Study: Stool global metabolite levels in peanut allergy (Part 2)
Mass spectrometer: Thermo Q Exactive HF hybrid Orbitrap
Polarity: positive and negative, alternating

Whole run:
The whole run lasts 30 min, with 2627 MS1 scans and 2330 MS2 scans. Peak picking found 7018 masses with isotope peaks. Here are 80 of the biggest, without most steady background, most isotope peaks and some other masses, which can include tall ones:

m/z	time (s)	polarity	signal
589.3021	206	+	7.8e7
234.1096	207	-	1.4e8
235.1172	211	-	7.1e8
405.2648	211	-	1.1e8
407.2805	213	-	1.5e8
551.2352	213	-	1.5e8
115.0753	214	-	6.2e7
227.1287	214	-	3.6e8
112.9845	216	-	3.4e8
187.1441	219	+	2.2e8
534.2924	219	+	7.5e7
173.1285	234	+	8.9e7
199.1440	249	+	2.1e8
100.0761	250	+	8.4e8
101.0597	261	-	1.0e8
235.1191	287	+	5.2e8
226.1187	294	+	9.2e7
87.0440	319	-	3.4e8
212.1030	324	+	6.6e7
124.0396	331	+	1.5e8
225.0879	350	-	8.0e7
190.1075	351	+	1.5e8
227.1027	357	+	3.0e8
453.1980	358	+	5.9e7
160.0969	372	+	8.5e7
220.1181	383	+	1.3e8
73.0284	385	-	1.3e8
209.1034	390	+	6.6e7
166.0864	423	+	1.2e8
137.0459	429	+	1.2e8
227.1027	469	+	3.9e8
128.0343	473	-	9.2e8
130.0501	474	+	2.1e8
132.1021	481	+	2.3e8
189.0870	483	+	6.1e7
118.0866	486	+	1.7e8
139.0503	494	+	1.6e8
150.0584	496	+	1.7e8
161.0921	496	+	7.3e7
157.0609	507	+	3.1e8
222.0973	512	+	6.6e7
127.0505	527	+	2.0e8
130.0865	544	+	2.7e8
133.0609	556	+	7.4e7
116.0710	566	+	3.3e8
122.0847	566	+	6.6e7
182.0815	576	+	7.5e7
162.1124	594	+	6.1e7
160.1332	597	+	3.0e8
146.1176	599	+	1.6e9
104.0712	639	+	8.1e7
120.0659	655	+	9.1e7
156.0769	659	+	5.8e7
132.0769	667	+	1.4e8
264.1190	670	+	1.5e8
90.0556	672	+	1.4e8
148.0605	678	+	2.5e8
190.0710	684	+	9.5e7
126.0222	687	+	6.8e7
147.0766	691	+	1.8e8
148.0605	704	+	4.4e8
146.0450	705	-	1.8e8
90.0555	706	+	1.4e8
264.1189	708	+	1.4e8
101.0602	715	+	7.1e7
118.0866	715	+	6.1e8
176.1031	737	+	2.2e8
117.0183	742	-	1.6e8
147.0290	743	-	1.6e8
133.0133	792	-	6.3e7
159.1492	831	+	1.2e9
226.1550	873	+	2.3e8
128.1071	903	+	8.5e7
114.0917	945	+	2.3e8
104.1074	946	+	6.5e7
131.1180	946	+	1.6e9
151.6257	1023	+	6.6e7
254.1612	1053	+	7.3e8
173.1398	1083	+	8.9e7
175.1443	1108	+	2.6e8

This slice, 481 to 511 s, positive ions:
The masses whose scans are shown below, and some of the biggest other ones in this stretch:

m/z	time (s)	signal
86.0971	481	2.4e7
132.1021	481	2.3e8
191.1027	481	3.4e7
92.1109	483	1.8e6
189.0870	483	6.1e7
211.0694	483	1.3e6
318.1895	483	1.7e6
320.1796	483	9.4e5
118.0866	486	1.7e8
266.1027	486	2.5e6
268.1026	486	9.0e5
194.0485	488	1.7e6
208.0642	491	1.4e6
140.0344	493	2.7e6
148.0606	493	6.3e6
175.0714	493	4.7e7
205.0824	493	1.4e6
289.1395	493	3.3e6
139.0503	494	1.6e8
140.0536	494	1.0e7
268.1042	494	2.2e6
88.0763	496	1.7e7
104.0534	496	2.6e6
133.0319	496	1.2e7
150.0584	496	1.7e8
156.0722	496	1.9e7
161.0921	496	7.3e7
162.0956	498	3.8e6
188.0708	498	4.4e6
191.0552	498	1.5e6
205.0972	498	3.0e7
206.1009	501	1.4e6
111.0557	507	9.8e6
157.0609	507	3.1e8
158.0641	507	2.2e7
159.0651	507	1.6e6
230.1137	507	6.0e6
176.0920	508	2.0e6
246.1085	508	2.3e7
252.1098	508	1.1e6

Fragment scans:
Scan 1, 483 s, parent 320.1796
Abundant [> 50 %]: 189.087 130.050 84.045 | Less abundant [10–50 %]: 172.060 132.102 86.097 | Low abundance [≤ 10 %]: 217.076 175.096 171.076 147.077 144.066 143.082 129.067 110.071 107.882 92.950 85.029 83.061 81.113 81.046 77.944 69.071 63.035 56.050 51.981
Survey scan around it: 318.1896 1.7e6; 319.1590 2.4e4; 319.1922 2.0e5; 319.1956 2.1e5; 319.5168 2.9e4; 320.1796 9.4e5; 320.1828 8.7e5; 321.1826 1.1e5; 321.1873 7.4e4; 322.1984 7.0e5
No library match. No formula scored well. By mass alone: 171.076 C7H11N2O3+, 86.097 C5H12N+, 84.045 C4H6NO+, 69.071 C5H9+. Commonly read as 86.097 (leucine or isoleucine immonium), 84.045 (glutamate or glutamine fragment), though other structures fit.

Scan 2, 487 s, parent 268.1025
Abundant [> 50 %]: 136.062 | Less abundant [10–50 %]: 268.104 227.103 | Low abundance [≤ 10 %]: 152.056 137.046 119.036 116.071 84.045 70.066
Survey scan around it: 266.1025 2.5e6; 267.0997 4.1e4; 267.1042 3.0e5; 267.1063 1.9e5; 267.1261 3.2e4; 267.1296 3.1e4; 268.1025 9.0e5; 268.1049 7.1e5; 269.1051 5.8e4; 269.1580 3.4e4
Ion formula probably C9H18NO8+. The call may need more than this one scan.

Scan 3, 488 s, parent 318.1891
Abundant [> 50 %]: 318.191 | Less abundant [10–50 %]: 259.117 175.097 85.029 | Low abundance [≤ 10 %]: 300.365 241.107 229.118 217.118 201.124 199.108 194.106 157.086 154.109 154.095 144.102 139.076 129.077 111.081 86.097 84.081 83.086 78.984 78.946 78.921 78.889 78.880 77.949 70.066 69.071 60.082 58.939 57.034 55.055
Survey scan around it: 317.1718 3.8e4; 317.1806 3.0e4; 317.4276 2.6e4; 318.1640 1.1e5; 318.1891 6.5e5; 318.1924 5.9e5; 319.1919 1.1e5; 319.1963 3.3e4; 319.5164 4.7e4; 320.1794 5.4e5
Tentatively the lipid CAR 8:1;O2 (C15H27NO6, [M+H]+). Estimated probability 0.68. The spectrum may be mixed.
Peak formulas, by exact mass: 318.191 = C15H28NO6+ (precursor) | 259.117 = C12H19O6+ (C3H9N lost) | 175.097 = C8H15O4+ | 157.086 = C8H13O3+ | 144.102 = C7H14NO2+ | 139.076 = C8H11O2+ | 111.081 = C7H11O+ | 85.029 = C4H5O2+ | 84.081 = C5H10N+ | 83.086 = C6H11+ | 70.066 = C4H8N+ | 60.082 = C3H10N+ | 57.034 = C3H5O+ | 55.055 = C4H7+

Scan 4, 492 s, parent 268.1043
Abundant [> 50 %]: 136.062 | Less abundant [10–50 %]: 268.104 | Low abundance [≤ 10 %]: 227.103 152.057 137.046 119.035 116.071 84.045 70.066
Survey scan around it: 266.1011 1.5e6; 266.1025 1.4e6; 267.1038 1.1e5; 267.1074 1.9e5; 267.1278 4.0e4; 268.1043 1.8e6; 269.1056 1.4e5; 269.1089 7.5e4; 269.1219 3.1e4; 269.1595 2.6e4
[M+H]+ of C10H13N5O4; best candidate, uncertain: Adenosine, Nc1ncnc2c1ncn2C1OC(CO)C(O)C1O. Estimated probability 0.61. Class: Purine nucleosides.
Peak formulas, by exact mass: 268.104 = C10H14N5O4+ (precursor) | 136.062 = C5H6N5+
Structure candidates for C10H13N5O4 [M+H]+, most likely first: Adenosine, Nc1ncnc2c1ncn2C1OC(CO)C(O)C1O, p=0.61 | none of these, p=0.39

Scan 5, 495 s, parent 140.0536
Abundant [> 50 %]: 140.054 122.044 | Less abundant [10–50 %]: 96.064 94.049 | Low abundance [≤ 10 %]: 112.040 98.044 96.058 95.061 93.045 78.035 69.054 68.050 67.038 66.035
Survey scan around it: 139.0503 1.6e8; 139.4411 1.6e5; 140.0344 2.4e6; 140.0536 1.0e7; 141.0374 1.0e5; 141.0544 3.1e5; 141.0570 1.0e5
Ion formula C6H7N2O2+; adduct and structure open. The selected precursor is its M+1 isotope peak.

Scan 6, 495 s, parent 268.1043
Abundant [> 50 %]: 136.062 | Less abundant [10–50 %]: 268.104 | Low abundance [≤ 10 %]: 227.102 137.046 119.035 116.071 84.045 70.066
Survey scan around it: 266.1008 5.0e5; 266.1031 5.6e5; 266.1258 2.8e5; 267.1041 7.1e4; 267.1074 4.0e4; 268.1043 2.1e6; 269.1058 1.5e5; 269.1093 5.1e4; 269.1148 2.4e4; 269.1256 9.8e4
Likely Adenosine, Nc1ncnc2c1ncn2C1OC(CO)C(O)C1O or a close isomer (C10H13N5O4, [M+H]+). Estimated probability 0.85. Class: Purine nucleosides.
Peak formulas, by exact mass: 268.104 = C10H14N5O4+ (precursor) | 136.062 = C5H6N5+
Structure candidates for C10H13N5O4 [M+H]+, most likely first: Adenosine, Nc1ncnc2c1ncn2C1OC(CO)C(O)C1O, p=0.42 | none of these, p=0.58

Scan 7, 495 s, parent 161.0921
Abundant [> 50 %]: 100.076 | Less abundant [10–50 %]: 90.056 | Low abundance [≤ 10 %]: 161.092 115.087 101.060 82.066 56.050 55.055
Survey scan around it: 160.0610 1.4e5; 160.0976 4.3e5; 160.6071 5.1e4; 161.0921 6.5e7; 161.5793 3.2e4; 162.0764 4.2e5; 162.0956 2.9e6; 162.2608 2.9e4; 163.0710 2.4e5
Likely formula C6H12N2O3 ([M+H]+, ion C6H13N2O3+). Estimated probability 0.99.
Peak formulas, by exact mass: 161.092 = C6H13N2O3+ (precursor) | 100.076 = C5H10NO+ (CH3NO2 lost) | 90.056 = C3H8NO2+ (C3H5NO lost) | 56.050 = C3H6N+
Structure candidates for C6H12N2O3 [M+H]+, most likely first: 5-(carbamoylamino)pentanoic acid, NC(=O)NCCCCC(=O)O, p=0.35 | none of these, p=0.65

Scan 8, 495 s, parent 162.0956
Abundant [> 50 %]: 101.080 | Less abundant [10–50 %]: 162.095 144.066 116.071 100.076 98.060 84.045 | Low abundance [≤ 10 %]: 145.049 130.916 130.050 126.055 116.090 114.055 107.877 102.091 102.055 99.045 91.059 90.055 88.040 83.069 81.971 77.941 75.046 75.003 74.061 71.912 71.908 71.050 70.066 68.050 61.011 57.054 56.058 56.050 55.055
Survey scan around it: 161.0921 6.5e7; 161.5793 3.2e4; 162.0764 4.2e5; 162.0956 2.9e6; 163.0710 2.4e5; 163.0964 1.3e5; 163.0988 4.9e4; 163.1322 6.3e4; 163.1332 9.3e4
Ion formula C6H13N2O3+; adduct and structure open. The selected precursor is its M+1 isotope peak.

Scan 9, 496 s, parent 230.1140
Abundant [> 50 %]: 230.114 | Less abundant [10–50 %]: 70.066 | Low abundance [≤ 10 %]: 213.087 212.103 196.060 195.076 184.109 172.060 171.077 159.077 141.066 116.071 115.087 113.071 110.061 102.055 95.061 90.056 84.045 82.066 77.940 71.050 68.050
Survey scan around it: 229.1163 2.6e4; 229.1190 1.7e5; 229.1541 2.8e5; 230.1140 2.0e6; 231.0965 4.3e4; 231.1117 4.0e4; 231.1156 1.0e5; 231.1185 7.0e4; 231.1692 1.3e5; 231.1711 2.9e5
Ion formula probably C9H16N3O4+. Estimated probability 0.89.
Peak formulas, by exact mass: 230.114 = C9H16N3O4+ (precursor) | 213.087 = C9H13N2O4+ (NH3 lost) | 212.103 = C9H14N3O3+ (H2O lost) | 195.076 = C9H11N2O3+ (H2O + NH3 lost) | 184.109 = C8H14N3O2+ (CH2O2 lost) | 172.060 = C7H10NO4+ (C2H6N2 lost) | 171.077 = C7H11N2O3+ (C2H5NO lost) | 159.077 = C6H11N2O3+ (C3H5NO lost) | 116.071 = C5H10NO2+ | 115.087 = C5H11N2O+ | 102.055 = C4H8NO2+ | 95.061 = C5H7N2+ | 90.056 = C3H8NO2+ | 71.050 = C4H7O+ | 70.066 = C4H8N+ | 68.050 = C4H6N+
Structure candidates for C9H15N3O4 [M+H]+, most likely first: CC(NC(=O)C1C(O)CC(=N)N1C)C(=O)O (in silico), p=0.08 | prolylasparagine, NC(=O)CC(NC(=O)C1CCCN1)C(=O)O, p=0.03 | none of these, p=0.89

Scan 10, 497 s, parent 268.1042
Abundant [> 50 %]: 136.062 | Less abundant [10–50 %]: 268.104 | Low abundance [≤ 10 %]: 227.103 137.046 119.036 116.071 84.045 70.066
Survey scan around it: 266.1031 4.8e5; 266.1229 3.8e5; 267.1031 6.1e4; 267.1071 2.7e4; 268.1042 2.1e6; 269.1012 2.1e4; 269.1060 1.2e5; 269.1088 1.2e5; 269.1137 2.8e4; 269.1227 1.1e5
Tentatively Adenosine, Nc1ncnc2c1ncn2C1OC(CO)C(O)C1O or a related isomer (C10H13N5O4, [M+H]+). Estimated probability 0.53. Class: Purine nucleosides.
Peak formulas, by exact mass: 268.104 = C10H14N5O4+ (precursor) | 136.062 = C5H6N5+
Structure candidates for C10H13N5O4 [M+H]+, most likely first: Adenosine, Nc1ncnc2c1ncn2C1OC(CO)C(O)C1O, p=0.30 | none of these, p=0.70

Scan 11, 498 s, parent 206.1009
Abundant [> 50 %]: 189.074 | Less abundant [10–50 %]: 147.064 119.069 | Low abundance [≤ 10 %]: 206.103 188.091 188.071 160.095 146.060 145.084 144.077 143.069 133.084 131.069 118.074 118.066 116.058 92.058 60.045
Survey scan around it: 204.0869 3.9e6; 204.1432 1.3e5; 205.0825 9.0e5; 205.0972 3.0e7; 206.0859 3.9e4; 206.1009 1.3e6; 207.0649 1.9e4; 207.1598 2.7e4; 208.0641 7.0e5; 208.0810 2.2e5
Reads as magnesium adduct ion (MgC8H17NO2Na+). Estimated probability 0.74.

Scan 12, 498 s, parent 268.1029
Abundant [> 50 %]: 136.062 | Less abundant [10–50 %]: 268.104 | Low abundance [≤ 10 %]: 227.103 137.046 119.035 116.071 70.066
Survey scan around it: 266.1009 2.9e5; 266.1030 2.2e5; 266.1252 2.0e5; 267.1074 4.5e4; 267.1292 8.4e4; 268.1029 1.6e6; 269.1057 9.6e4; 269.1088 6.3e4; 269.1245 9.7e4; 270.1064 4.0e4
Ion formula C10H14N5O4+; adduct and structure open. Estimated probability 0.98. Class: Purine nucleosides. A better scan would help confirm this.
Peak formulas, by exact mass: 268.104 = C10H14N5O4+ (precursor) | 136.062 = C5H6N5+
Structure candidates for C10H13N5O4 [M+H]+, most likely first: Adenosine, Nc1ncnc2c1ncn2C1OC(CO)C(O)C1O, p=0.27 | none of these, p=0.73

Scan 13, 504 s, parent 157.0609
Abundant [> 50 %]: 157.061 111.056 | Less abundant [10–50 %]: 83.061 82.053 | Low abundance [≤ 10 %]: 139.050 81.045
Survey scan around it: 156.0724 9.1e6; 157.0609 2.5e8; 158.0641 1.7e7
[M+H]+ of C6H8N2O3, probably O=C(O)C(O)Cc1c[nH]cn1. Estimated probability 0.81.
Peak formulas, by exact mass: 157.061 = C6H9N2O3+ (precursor) | 111.056 = C5H7N2O+ (CH2O2 lost) | 83.061 = C4H7N2+ (C2H2O3 lost)
Structure candidates for C6H8N2O3 [M+H]+, most likely first: O=C(O)C(O)Cc1c[nH]cn1, p=0.81 | none of these, p=0.19

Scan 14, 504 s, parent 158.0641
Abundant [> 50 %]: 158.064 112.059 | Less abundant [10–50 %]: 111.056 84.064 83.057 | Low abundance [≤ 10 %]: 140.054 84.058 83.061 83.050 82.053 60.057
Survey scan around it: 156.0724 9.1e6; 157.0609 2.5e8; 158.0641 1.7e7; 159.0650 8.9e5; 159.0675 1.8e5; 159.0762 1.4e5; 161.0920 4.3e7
Ion formula C6H9N2O3+; adduct and structure open. The selected precursor is its M+1 isotope peak.

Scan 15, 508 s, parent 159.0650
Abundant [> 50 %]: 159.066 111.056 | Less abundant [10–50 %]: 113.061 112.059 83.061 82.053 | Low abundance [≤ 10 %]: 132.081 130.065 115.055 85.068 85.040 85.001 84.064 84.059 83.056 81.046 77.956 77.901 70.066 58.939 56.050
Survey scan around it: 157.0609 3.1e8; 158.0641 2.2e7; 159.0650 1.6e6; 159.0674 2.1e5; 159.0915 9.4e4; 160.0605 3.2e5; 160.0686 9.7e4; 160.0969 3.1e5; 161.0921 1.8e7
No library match. No formula scored well. By mass alone: 111.056 C5H7N2O+, 83.061 C4H7N2+.

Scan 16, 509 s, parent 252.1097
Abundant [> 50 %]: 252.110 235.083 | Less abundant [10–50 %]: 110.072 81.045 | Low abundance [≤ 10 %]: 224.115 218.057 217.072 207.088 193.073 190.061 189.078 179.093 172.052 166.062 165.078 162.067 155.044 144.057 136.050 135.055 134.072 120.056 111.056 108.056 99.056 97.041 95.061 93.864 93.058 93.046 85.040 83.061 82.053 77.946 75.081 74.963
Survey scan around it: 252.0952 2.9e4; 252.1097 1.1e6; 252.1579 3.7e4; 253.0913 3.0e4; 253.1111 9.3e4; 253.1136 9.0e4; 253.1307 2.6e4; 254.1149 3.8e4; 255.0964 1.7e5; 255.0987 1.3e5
Likely formula C10H13N5O3 ([M+H]+, ion C10H14N5O3+). Estimated probability 0.79. Class: Carboxylic acids and derivatives.
Peak formulas, by exact mass: 252.110 = C10H14N5O3+ (precursor) | 235.083 = C10H11N4O3+ (NH3 lost) | 224.115 = C9H14N5O2+ (CO lost) | 217.072 = C10H9N4O2+ (H2O + NH3 lost) | 207.088 = C9H11N4O2+ (CH3NO lost) | 190.061 = C9H8N3O2+ (CH6N2O lost) | 179.093 = C8H11N4O+ (C2H3NO2 lost) | 172.052 = C9H6N3O+ | 165.078 = C7H9N4O+ (C3H5NO2 lost) | 162.067 = C8H8N3O+ (C2H6N2O2 lost) | 134.072 = C7H8N3+ | 120.056 = C6H6N3+ | 110.072 = C5H8N3+ | 108.056 = C5H6N3+ | 95.061 = C5H7N2+ | 93.046 = C5H5N2+ | 85.040 = C3H5N2O+ | 83.061 = C4H7N2+ | 81.045 = C4H5N2+
Structure candidates, most likely first: NC(=O)CC1NC(=O)C(Cc2cnc[nH]2)NC1=O as [M+H]+ (in silico), p=0.20 | Asparaginyl-Histidine, NC(=O)CC(N)C(=O)NC(Cc1c[nH]cn1)C(=O)O as [M+H-H2O]+, p=0.04 | none of these, p=0.76

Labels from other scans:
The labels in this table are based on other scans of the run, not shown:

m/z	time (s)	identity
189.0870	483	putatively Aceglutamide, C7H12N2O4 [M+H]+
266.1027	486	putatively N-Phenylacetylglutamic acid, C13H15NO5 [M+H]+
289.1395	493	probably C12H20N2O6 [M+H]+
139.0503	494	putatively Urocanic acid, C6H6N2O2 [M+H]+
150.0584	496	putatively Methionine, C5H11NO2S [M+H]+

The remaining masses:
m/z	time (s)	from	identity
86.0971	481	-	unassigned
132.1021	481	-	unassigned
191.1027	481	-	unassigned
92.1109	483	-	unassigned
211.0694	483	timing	probably [M+Na]+ of the molecule that gives 189.0870 (putatively Aceglutamide)
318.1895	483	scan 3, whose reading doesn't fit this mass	unassigned
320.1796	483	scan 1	unassigned
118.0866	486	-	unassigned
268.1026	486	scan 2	tentatively C9H18NO8+
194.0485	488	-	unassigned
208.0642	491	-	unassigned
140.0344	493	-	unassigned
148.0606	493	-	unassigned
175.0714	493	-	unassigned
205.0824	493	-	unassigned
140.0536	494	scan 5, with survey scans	probably an isotope peak of 139.0503
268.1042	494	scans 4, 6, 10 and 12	likely Adenosine or an isomer, C10H13N5O4 [M+H]+
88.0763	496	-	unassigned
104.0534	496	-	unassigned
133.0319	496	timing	probably [M+H-NH3]+ of the molecule that gives 150.0584 (putatively Methionine)
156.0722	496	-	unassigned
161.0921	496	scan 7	probably C6H12N2O3 [M+H]+
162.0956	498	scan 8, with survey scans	probably an isotope peak of 161.0921
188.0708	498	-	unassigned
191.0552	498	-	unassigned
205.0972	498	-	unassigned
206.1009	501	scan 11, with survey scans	probably an isotope peak of 205.0972
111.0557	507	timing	probably an in-source fragment of the molecule that gives 157.0609 (likely O=C(O)C(O)Cc1c[nH]cn1)
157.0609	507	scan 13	likely O=C(O)C(O)Cc1c[nH]cn1, C6H8N2O3 [M+H]+
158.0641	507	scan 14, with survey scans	probably an isotope peak of 157.0609
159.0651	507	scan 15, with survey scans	probably an isotope peak of 157.0609
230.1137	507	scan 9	tentatively C9H16N3O4+
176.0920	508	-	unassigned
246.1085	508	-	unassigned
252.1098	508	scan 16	probably C10H13N5O3 [M+H]+

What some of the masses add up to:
- At 483 s, 2 masses probably come from one molecule, putatively Aceglutamide (C7H12N2O4): 189.0870 [M+H]+ and 211.0694 [M+Na]+.
- At 496 s, 2 masses probably come from one molecule, putatively Methionine (C5H11NO2S): 150.0584 [M+H]+ and 133.0319 [M+H-NH3]+.
- At 507 s, 2 masses probably come from one molecule, likely O=C(O)C(O)Cc1c[nH]cn1 (C6H8N2O3): 157.0609 [M+H]+ and 111.0557 fragment.